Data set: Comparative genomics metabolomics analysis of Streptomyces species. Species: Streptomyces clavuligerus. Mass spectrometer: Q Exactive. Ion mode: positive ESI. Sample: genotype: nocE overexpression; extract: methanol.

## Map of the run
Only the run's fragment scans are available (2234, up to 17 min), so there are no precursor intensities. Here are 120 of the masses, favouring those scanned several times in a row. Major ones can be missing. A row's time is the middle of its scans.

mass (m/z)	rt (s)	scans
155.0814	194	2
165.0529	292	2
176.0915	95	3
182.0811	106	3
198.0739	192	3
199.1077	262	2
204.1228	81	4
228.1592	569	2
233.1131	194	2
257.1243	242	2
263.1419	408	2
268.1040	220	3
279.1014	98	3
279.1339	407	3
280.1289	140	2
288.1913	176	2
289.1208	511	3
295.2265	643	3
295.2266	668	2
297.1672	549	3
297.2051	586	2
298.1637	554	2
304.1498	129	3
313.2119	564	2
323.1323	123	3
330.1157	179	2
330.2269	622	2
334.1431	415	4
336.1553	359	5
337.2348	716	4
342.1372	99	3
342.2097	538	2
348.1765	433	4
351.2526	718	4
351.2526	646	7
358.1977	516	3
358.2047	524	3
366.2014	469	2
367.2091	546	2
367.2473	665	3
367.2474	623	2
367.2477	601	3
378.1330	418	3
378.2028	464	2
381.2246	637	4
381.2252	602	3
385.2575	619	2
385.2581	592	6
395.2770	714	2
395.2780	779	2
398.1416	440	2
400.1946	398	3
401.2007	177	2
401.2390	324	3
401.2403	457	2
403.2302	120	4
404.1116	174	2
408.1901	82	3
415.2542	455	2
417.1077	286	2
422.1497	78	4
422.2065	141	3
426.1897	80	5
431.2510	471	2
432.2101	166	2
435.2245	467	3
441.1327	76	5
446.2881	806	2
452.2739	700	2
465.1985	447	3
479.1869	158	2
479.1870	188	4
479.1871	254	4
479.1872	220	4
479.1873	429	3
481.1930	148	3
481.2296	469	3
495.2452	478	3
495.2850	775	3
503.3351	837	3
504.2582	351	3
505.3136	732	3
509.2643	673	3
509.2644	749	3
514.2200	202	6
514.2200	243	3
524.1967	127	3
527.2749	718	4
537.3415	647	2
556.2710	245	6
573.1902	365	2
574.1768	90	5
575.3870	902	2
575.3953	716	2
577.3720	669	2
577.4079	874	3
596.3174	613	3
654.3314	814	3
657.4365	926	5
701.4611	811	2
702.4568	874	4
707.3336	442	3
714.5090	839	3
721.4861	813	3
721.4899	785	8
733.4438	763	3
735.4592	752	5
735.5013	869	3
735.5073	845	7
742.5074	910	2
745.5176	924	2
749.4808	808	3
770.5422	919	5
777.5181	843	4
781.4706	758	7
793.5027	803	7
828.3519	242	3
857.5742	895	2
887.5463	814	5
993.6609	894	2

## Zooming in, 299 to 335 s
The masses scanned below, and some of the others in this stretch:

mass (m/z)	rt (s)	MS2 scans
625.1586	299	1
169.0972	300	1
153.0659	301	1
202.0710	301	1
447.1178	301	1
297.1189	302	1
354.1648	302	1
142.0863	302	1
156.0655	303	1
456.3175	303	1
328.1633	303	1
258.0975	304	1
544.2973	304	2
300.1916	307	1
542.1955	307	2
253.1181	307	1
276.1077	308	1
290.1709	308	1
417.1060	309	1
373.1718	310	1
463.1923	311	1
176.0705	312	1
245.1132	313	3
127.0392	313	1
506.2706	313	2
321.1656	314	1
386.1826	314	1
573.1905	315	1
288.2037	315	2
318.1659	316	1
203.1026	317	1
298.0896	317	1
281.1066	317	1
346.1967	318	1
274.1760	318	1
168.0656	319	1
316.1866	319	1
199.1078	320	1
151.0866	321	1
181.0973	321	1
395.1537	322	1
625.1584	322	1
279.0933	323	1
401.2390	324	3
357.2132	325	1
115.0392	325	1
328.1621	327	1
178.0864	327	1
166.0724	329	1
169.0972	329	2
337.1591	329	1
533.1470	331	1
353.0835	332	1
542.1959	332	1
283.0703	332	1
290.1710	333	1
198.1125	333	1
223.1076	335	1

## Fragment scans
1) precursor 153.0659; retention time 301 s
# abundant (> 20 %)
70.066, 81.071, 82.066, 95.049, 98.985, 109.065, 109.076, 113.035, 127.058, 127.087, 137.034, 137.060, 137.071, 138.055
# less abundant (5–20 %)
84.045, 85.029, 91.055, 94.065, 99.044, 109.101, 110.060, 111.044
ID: Composition C7H9N2O2+; not identified further.
Peaks:
70.066 C4H8N+ loss of C3HNO2
81.071 C6H9+ loss of CN2O2
82.066 C5H8N+ loss of C2HNO2
84.045 C4H6NO+ loss of C3H3NO
85.029 C4H5O2+ loss of C3H4N2
94.065 C6H8N+ loss of CHNO2
95.049 C6H7O+ loss of CH2N2O
99.044 C5H7O2+ loss of C2H2N2
109.076 C6H9N2+ loss of CO2
110.060 C6H8NO+ loss of HNCO
111.044 C6H7O2+ loss of CH2N2
113.035 C4H5N2O2+ loss of C3H4
137.034 C6H5N2O2+ loss of CH4

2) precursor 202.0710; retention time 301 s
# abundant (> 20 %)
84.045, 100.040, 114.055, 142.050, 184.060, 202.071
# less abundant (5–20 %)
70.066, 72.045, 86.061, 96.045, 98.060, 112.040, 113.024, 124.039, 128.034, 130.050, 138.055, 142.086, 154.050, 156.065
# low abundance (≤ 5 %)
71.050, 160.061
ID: Ion C8H12NO5+, likely [M+H]+ of C8H11NO5; structure open.
Peaks:
70.066 C4H8N+
71.050 C4H7O+
72.045 C3H6NO+
84.045 C4H6NO+
86.061 C4H8NO+
96.045 C5H6NO+
98.060 C5H8NO+
100.040 C4H6NO2+
112.040 C5H6NO2+ loss of C3H6O3
113.024 C5H5O3+ loss of C3H7NO2
114.055 C5H8NO2+ loss of C3H4O3
124.039 C6H6NO2+ loss of C2H6O3
128.034 C5H6NO3+ loss of C3H6O2
130.050 C5H8NO3+ loss of C3H4O2
138.055 C7H8NO2+ loss of CH2O2 + H2O
142.050 C6H8NO3+ loss of C2H4O2
154.050 C7H8NO3+ loss of CH4O2
156.065 C7H10NO3+ loss of CH2O2
160.061 C6H10NO4+ loss of C2H2O
184.060 C8H10NO4+ loss of H2O
202.071 C8H12NO5+ precursor

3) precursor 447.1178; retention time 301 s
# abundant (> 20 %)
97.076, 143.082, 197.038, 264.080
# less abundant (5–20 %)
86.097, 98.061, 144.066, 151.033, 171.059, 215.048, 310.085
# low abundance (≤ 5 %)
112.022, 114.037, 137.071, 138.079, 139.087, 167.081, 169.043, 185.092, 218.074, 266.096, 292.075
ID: [M+H]+ of C16H22N4O9S; best candidate, uncertain: Cephamycin C, COC1(NC(=O)CCCC(N)C(=O)O)C(=O)N2C(C(=O)O)=C(COC(N)=O)CSC21.
Ranked candidates for C16H22N4O9S [M+H]+:
Cephamycin C, COC1(NC(=O)CCCC(N)C(=O)O)C(=O)N2C(C(=O)O)=C(COC(N)=O)CSC21 (0.69)
other (0.31)
Peaks:
86.097 C5H12N+
97.076 C5H9N2+
98.061 C5H8NO+
143.082 C6H11N2O2+
144.066 C6H10NO3+
151.033 C7H7N2S+
171.059 C7H11N2OS+
185.092 C8H13N2O3+
215.048 C8H11N2O3S+
264.080 C12H14N3O2S+
266.096 C12H16N3O2S+
310.085 C13H16N3O4S+

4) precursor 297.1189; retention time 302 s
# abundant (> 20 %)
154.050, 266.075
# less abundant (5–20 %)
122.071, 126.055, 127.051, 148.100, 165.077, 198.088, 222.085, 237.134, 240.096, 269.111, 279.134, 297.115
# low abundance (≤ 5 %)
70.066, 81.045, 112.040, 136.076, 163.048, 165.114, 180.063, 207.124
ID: Ion formula probably C12H17N4O5+. Another ion of the same compound would help confirm this.
Peaks:
70.066 C4H8N+
122.071 C6H8N3+
126.055 C6H8NO2+
127.051 C5H7N2O2+
136.076 C8H10NO+
154.050 C7H8NO3+
165.077 C7H9N4O+
165.114 C8H13N4+
198.088 C8H12N3O3+ loss of C4H5NO2
207.124 C10H15N4O+ loss of C2H2O4

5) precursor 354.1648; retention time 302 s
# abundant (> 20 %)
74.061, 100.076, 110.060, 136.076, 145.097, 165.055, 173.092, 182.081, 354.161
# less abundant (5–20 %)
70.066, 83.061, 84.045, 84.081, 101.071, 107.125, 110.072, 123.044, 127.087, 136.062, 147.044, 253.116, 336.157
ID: Ion C16H24N3O6+, likely [M+H]+ of C16H23N3O6; structure open. Likely class: Polypeptides.
Ranked candidates for C16H23N3O6 [M+H]+:
Thr-Ala-Tyr, CC(NC(=O)C(N)C(C)O)C(=O)NC(Cc1ccc(O)cc1)C(=O)O (0.07)
Ala-Thr-Tyr, CC(N)C(=O)NC(C(=O)NC(Cc1ccc(O)cc1)C(=O)O)C(C)O (0.04)
other (0.89)
Peaks:
70.066 C4H8N+
74.061 C3H8NO+
83.061 C4H7N2+
84.045 C4H6NO+
84.081 C5H10N+
100.076 C5H10NO+
101.071 C4H9N2O+
110.060 C6H8NO+
110.072 C5H8N3+
123.044 C7H7O2+
127.087 C6H11N2O+
136.076 C8H10NO+
145.097 C6H13N2O2+
147.044 C9H7O2+
165.055 C9H9O3+
173.092 C7H13N2O3+
182.081 C9H12NO3+
336.157 C16H22N3O5+ loss of H2O

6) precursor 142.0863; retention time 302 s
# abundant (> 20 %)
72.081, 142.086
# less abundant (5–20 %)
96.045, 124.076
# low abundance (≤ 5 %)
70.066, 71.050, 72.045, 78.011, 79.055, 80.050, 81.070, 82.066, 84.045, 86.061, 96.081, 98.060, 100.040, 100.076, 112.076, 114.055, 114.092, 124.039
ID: Composition C7H12NO2+; not identified further.
Peaks:
70.066 C4H8N+ loss of C3H4O2
71.050 C4H7O+ loss of C3H5NO
72.045 C3H6NO+ loss of C4H6O
72.081 C4H10N+ loss of C3H2O2
79.055 C6H7+ loss of CH5NO2
80.050 C5H6N+ loss of C2H6O2
81.070 C6H9+ loss of CH3NO2
82.066 C5H8N+ loss of C2H4O2
84.045 C4H6NO+ loss of C3H6O
86.061 C4H8NO+ loss of C3H4O
96.045 C5H6NO+ loss of C2H6O
96.081 C6H10N+ loss of CH2O2
98.060 C5H8NO+ loss of C2H4O
100.040 C4H6NO2+ loss of C3H6
100.076 C5H10NO+ loss of C2H2O
112.076 C6H10NO+ loss of CH2O
114.055 C5H8NO2+ loss of C2H4
114.092 C6H12NO+ loss of CO
124.076 C7H10NO+ loss of H2O
142.086 C7H12NO2+ precursor

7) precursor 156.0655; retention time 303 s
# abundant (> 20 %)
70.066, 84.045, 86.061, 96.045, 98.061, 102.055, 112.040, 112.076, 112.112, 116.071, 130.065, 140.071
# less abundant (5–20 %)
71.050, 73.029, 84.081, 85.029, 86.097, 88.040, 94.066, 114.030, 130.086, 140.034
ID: Composition C7H10NO3+; not identified further.
Peaks:
70.066 C4H8N+ loss of C3H2O3
71.050 C4H7O+ loss of C3H3NO2
73.029 C3H5O2+ loss of C4H5NO
84.045 C4H6NO+ loss of C3H4O2
84.081 C5H10N+ loss of C2O3
85.029 C4H5O2+ loss of C3H5NO
86.061 C4H8NO+ loss of C3H2O2
88.040 C3H6NO2+ loss of C4H4O
94.066 C6H8N+ loss of CH2O3
96.045 C5H6NO+ loss of C2H4O2
98.061 C5H8NO+ loss of C2H2O2
102.055 C4H8NO2+ loss of C3H2O
112.040 C5H6NO2+ loss of C2H4O
112.076 C6H10NO+ loss of CO2
140.034 C6H6NO3+ loss of CH4

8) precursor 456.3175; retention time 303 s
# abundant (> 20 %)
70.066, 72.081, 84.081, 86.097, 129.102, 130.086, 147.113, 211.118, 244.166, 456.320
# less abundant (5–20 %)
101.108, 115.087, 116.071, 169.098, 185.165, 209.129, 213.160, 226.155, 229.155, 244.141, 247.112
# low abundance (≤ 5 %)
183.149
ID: Composition C22H42N5O5+; not identified further. Likely class: Polypeptides.
Peaks:
70.066 C4H8N+
72.081 C4H10N+
84.081 C5H10N+
86.097 C5H12N+
101.108 C5H13N2+
115.087 C5H11N2O+
116.071 C5H10NO2+
129.102 C6H13N2O+
130.086 C6H12NO2+
147.113 C6H15N2O2+
169.098 C8H13N2O2+
183.149 C10H19N2O+
185.165 C10H21N2O+
209.129 C11H17N2O2+
213.160 C11H21N2O2+
226.155 C11H20N3O2+
229.155 C11H21N2O3+
244.141 C9H18N5O3+
244.166 C11H22N3O3+
247.112 C18H15O+
456.320 C22H42N5O5+ precursor

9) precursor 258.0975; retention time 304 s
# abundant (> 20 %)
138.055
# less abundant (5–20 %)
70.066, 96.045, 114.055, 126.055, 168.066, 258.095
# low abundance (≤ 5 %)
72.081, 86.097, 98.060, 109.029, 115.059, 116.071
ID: Composition C11H16NO6+; not identified further.
Ranked candidates for C11H17NO7 [M+H-H2O]+:
C=CC(=O)N(C(C)=O)C1C(O)OC(CO)C(O)C1O (0.25)
CC(O)=NC1C2OCC(O2)C(O)C1OC(C)C(=O)O (0.03)
other (0.72)
Peaks:
70.066 C4H8N+
96.045 C5H6NO+
98.060 C5H8NO+
114.055 C5H8NO2+
126.055 C6H8NO2+
138.055 C7H8NO2+
168.066 C8H10NO3+ loss of C3H6O3
258.095 C11H16NO6+ precursor

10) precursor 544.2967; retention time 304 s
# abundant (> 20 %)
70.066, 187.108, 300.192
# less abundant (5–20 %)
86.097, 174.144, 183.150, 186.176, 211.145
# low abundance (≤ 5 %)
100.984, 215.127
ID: Ion C24H42N5O9+, likely [M+H]+ of C24H41N5O9; structure open.
Peaks:
70.066 C4H8N+
86.097 C5H12N+
183.150 C10H19N2O+
187.108 C8H15N2O3+
211.145 C11H19N2O2+
215.127 C11H19O4+
300.192 C14H26N3O4+

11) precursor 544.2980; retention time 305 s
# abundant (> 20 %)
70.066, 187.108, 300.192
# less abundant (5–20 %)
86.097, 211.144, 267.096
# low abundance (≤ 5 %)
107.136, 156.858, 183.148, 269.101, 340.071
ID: Ion C24H42N5O9+, likely [M+H]+ of C24H41N5O9; structure open.
Peaks:
70.066 C4H8N+
86.097 C5H12N+
187.108 C8H15N2O3+
211.144 C11H19N2O2+
300.192 C14H26N3O4+

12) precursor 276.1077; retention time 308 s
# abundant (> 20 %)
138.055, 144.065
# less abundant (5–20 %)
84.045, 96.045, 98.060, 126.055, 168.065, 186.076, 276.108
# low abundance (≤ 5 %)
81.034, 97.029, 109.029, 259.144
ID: Composition C11H18NO7+; not identified further. Likely class: Organooxygen compounds.
Peaks:
84.045 C4H6NO+
96.045 C5H6NO+
98.060 C5H8NO+
109.029 C6H5O2+
126.055 C6H8NO2+
138.055 C7H8NO2+
144.065 C6H10NO3+
168.065 C8H10NO3+
186.076 C8H12NO4+ loss of C3H6O3
276.108 C11H18NO7+ precursor

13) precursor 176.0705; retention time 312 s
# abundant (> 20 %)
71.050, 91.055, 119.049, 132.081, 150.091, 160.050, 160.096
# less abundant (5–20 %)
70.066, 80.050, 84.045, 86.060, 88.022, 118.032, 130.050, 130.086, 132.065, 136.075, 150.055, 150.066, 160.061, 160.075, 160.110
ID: Composition C10H10NO2+; not identified further.
Peaks:
71.050 C4H7O+
80.050 C5H6N+ loss of C5H4O2
84.045 C4H6NO+ loss of C6H4O
91.055 C7H7+ loss of C3H3NO2
119.049 C8H7O+ loss of C2H3NO
132.081 C9H10N+ loss of CO2
150.055 C8H8NO2+ loss of C2H2

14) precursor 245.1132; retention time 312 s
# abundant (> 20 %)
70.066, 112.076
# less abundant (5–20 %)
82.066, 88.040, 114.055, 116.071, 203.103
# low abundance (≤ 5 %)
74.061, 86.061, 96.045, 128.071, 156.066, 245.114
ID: Ion C10H17N2O5+, likely [M+H]+ of C10H16N2O5; structure open. Likely class: Carboxylic acids and derivatives.
Ranked candidates for C10H16N2O5 [M+H]+:
CC(=O)N1CCCC1C(=O)NC(CO)C(=O)O (in silico) (0.09)
Prolylglutamic acid, O=C(O)CCC(NC(=O)C1CCCN1)C(=O)O (0.03)
other (0.88)
Peaks:
70.066 C4H8N+
82.066 C5H8N+
88.040 C3H6NO2+
112.076 C6H10NO+
114.055 C5H8NO2+
116.071 C5H10NO2+
203.103 C8H15N2O4+ loss of C2H2O
245.114 C10H17N2O5+ precursor

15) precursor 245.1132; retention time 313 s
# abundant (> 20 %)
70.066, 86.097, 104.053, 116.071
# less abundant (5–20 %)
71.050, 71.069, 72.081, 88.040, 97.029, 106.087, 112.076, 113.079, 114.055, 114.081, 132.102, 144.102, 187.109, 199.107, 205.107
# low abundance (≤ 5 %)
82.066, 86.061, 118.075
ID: Ion C10H17N2O5+, likely [M+H]+ of C10H16N2O5; structure open. Likely class: Carboxylic acids and derivatives.
Peaks:
70.066 C4H8N+
71.050 C4H7O+
72.081 C4H10N+
82.066 C5H8N+
86.061 C4H8NO+
86.097 C5H12N+
88.040 C3H6NO2+
97.029 C5H5O2+
106.087 C4H12NO2+
112.076 C6H10NO+
114.055 C5H8NO2+
116.071 C5H10NO2+
132.102 C6H14NO2+
144.102 C7H14NO2+
187.109 C8H15N2O3+ loss of C2H2O2
199.107 C9H15N2O3+ loss of CH2O2
205.107 C9H17O5+ loss of CN2

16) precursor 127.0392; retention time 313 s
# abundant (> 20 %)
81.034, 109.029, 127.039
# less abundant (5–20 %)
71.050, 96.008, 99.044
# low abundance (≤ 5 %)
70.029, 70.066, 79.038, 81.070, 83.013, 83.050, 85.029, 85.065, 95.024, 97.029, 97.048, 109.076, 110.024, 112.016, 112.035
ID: Composition C6H7O3+; not identified further.
Peaks:
71.050 C4H7O+ loss of C2O2
81.034 C5H5O+ loss of CH2O2
83.013 C4H3O2+ loss of C2H4O
83.050 C5H7O+ loss of CO2
85.029 C4H5O2+ loss of C2H2O
99.044 C5H7O2+ loss of CO
109.029 C6H5O2+ loss of H2O
127.039 C6H7O3+ precursor

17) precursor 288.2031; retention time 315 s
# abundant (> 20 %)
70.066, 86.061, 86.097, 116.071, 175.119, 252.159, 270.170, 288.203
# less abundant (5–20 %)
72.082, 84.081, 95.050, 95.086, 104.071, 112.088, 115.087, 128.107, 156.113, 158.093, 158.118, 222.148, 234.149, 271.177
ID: Ion formula probably C12H26N5O3+.
Peaks:
70.066 C4H8N+
72.082 C4H10N+
84.081 C5H10N+
86.061 C4H8NO+
86.097 C5H12N+
95.050 C6H7O+
95.086 C7H11+
104.071 C4H10NO2+
112.088 C5H10N3+
115.087 C5H11N2O+
116.071 C5H10NO2+
128.107 C7H14NO+
156.113 C7H14N3O+
158.093 C6H12N3O2+
158.118 C8H16NO2+
175.119 C6H15N4O2+
222.148 C11H18N4O+•
252.159 C12H20N4O2+•
270.170 C12H22N4O3+•
271.177 C12H23N4O3+ loss of NH3
288.203 C12H26N5O3+ precursor

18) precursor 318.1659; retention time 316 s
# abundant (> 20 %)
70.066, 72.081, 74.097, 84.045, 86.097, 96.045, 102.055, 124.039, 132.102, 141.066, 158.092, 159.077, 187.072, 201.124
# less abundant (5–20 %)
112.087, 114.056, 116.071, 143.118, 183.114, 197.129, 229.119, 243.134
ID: Ion C13H24N3O6+, likely [M+H]+ of C13H23N3O6; structure open.
Peaks:
70.066 C4H8N+
72.081 C4H10N+
74.097 C4H12N+
84.045 C4H6NO+
86.097 C5H12N+
96.045 C5H6NO+
102.055 C4H8NO2+
112.087 C5H10N3+
114.056 C5H8NO2+
116.071 C5H10NO2+
124.039 C6H6NO2+
132.102 C6H14NO2+
141.066 C6H9N2O2+
143.118 C7H15N2O+
158.092 C6H12N3O2+
159.077 C6H11N2O3+
183.114 C9H15N2O2+
187.072 C7H11N2O4+
197.129 C10H17N2O2+
201.124 C9H17N2O3+
229.119 C10H17N2O4+ loss of C3H7NO2
243.134 C11H19N2O4+ loss of C2H5NO2

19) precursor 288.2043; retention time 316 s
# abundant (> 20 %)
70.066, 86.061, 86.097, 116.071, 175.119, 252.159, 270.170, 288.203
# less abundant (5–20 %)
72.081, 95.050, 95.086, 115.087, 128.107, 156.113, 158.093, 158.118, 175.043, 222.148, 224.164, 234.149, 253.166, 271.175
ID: Ion formula probably C12H26N5O3+.
Peaks:
70.066 C4H8N+
72.081 C4H10N+
86.061 C4H8NO+
86.097 C5H12N+
95.050 C6H7O+
95.086 C7H11+
115.087 C5H11N2O+
116.071 C5H10NO2+
128.107 C7H14NO+
156.113 C7H14N3O+
158.093 C6H12N3O2+
158.118 C8H16NO2+
175.119 C6H15N4O2+
222.148 C11H18N4O+•
224.164 C11H20N4O+•
234.149 C12H18N4O+•
252.159 C12H20N4O2+•
270.170 C12H22N4O3+•
288.203 C12H26N5O3+ precursor

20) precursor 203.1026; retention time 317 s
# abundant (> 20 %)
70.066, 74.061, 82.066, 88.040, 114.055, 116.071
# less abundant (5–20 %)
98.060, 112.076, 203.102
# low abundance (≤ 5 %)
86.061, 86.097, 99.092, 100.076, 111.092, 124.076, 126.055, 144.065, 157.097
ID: Composition C8H15N2O4+; not identified further.
Peaks:
70.066 C4H8N+
74.061 C3H8NO+
82.066 C5H8N+
86.061 C4H8NO+
86.097 C5H12N+
88.040 C3H6NO2+
98.060 C5H8NO+
112.076 C6H10NO+ loss of C2H5NO3
114.055 C5H8NO2+ loss of C3H7NO2
116.071 C5H10NO2+ loss of C3H5NO2
144.065 C6H10NO3+ loss of C2H5NO
203.102 C8H15N2O4+ precursor

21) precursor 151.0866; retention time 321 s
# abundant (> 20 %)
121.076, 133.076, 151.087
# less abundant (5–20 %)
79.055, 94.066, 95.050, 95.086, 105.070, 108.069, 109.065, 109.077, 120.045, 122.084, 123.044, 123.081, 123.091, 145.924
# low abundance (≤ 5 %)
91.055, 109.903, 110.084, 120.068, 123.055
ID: Composition C8H11N2O+; not identified further.
Peaks:
79.055 C6H7+ loss of C2H4N2O
91.055 C7H7+ loss of CH4N2O
94.066 C6H8N+ loss of C2H3NO
95.050 C6H7O+ loss of C2H4N2
95.086 C7H11+ loss of CN2O
108.069 C6H8N2+•
109.065 C7H9O+ loss of CH2N2
109.077 C6H9N2+ loss of C2H2O
120.045 C7H6NO+ loss of CH5N
121.076 C7H9N2+ loss of CH2O
122.084 C7H10N2+•
123.055 C6H7N2O+ loss of C2H4
123.091 C7H11N2+ loss of CO
133.076 C8H9N2+ loss of H2O
151.087 C8H11N2O+ precursor

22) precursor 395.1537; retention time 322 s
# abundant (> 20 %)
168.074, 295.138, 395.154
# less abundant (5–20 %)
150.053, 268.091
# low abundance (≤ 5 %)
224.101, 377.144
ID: Ion C15H24N4NaO7+, likely [M+Na]+ of C15H24N4O7; structure open.
Peaks:
150.053 C6H9NNaO2+
168.074 C5H11N3NaO2+
224.101 C8H15N3NaO3+
268.091 C9H15N3NaO5+
295.138 C11H20N4NaO4+
395.154 C15H24N4NaO7+ precursor

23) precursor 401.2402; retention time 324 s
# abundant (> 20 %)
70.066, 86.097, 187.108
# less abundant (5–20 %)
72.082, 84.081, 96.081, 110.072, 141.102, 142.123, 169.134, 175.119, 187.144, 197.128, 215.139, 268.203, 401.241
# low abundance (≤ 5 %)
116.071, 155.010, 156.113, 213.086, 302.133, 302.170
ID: Ion C18H33N4O6+, likely [M+H]+ of C18H32N4O6; structure open. Likely class: Polypeptides.
Ranked candidates for C18H32N4O6 [M+H]+:
CC(C)CC(N)C(=O)NC(C(=O)N1CCCC1C(=O)NC(C)C(=O)O)C(C)O (in silico) (0.07)
CCC(C)C(N)C(=O)NC(C(=O)N1CCCC1C(=O)NC(C)C(=O)O)C(C)O (in silico) (0.03)
other (0.90)
Peaks:
70.066 C4H8N+
72.082 C4H10N+
84.081 C5H10N+
86.097 C5H12N+
96.081 C6H10N+
110.072 C5H8N3+
141.102 C7H13N2O+
142.123 C8H16NO+
156.113 C7H14N3O+
169.134 C9H17N2O+
175.119 C6H15N4O2+
187.108 C8H15N2O3+
187.144 C9H19N2O2+
197.128 C10H17N2O2+
215.139 C10H19N2O3+
268.203 C14H26N3O2+
401.241 C18H33N4O6+ precursor

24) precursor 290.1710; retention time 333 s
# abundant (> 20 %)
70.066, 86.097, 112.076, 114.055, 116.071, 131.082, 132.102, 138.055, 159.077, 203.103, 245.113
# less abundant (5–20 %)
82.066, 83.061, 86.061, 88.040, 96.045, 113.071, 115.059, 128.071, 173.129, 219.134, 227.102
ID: Ion formula probably C12H24N3O5+.
Peaks:
70.066 C4H8N+
82.066 C5H8N+
83.061 C4H7N2+
86.061 C4H8NO+
86.097 C5H12N+
88.040 C3H6NO2+
96.045 C5H6NO+
112.076 C6H10NO+
113.071 C5H9N2O+
114.055 C5H8NO2+
116.071 C5H10NO2+
128.071 C6H10NO2+
131.082 C5H11N2O2+
132.102 C6H14NO2+
138.055 C7H8NO2+
159.077 C6H11N2O3+
173.129 C8H17N2O2+
203.103 C8H15N2O4+ loss of C4H9NO
219.134 C9H19N2O4+ loss of C3H5NO
227.102 C10H15N2O4+
245.113 C10H17N2O5+ loss of C2H7N

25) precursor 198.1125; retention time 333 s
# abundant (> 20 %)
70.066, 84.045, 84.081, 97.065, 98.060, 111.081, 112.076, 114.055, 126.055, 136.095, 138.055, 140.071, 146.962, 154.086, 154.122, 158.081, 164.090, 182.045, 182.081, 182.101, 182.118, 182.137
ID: Composition C10H16NO3+; not identified further.
Peaks:
70.066 C4H8N+
84.045 C4H6NO+
84.081 C5H10N+
97.065 C6H9O+
98.060 C5H8NO+
111.081 C7H11O+ loss of C3H5NO2
112.076 C6H10NO+ loss of C4H6O2
114.055 C5H8NO2+ loss of C5H8O
126.055 C6H8NO2+ loss of C4H8O
138.055 C7H8NO2+ loss of C3H8O
140.071 C7H10NO2+ loss of C3H6O
154.086 C8H12NO2+ loss of C2H4O
154.122 C9H16NO+ loss of CO2
158.081 C7H12NO3+ loss of C3H4
182.081 C9H12NO3+ loss of CH4

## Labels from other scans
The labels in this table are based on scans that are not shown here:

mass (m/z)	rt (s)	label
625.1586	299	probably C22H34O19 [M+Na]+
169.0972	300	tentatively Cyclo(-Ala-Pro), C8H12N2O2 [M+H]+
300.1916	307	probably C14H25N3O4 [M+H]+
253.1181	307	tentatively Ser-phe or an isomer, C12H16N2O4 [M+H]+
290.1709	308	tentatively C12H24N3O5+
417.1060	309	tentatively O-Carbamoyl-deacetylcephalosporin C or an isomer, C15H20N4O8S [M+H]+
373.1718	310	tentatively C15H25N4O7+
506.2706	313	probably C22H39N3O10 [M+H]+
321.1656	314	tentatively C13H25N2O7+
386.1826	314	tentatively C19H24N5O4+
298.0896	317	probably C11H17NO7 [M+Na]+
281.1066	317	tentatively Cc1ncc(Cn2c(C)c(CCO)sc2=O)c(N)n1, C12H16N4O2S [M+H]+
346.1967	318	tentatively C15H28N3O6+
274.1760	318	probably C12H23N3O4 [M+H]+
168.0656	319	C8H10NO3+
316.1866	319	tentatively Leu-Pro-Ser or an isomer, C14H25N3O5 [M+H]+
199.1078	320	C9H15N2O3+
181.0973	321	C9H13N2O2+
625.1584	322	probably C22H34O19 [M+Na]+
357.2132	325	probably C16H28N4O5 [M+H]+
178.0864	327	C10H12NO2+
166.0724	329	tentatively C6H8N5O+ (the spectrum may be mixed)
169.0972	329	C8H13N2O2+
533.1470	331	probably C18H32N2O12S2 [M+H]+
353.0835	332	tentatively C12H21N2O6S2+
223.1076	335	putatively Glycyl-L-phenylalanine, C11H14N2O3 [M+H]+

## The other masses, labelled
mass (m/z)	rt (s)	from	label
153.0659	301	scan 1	C7H9N2O2+
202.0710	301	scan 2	probably C8H11NO5 [M+H]+
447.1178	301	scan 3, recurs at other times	tentatively Cephamycin C, C16H22N4O9S [M+H]+ (perhaps background, or a peak's tail)
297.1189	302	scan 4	tentatively C12H17N4O5+
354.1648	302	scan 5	probably C16H23N3O6 [M+H]+
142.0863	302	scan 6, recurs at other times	C7H12NO2+ (perhaps background, or a peak's tail)
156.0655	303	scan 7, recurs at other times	C7H10NO3+ (perhaps background, or a peak's tail)
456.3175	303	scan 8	C22H42N5O5+
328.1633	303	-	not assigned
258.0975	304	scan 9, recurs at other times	C11H16NO6+ (perhaps background, or a peak's tail)
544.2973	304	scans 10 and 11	probably C24H41N5O9 [M+H]+
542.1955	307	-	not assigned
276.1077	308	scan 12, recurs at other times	C11H18NO7+ (perhaps background, or a peak's tail)
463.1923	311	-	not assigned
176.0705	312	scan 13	C10H10NO2+
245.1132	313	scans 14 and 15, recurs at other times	probably C10H16N2O5 [M+H]+ (perhaps background, or a peak's tail)
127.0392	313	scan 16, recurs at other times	C6H7O3+ (perhaps background, or a peak's tail)
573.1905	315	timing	probably [2M+Na]+ of the molecule that gives 298.0896 (C11H17NO7)
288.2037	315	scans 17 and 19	tentatively C12H26N5O3+
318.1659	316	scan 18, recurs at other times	probably C13H23N3O6 [M+H]+ (perhaps background, or a peak's tail)
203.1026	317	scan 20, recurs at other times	C8H15N2O4+ (perhaps background, or a peak's tail)
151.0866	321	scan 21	C8H11N2O+
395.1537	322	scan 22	probably C15H24N4O7 [M+Na]+
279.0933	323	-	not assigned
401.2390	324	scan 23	probably C18H32N4O6 [M+H]+
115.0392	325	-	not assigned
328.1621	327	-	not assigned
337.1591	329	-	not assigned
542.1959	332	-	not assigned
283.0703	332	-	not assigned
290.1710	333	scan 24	tentatively C12H24N3O5+
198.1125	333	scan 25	C10H16NO3+

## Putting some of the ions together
- At 317 s, 2 masses probably come from one molecule, C11H17NO7: 298.0896 [M+Na]+ and 573.1905 [2M+Na]+.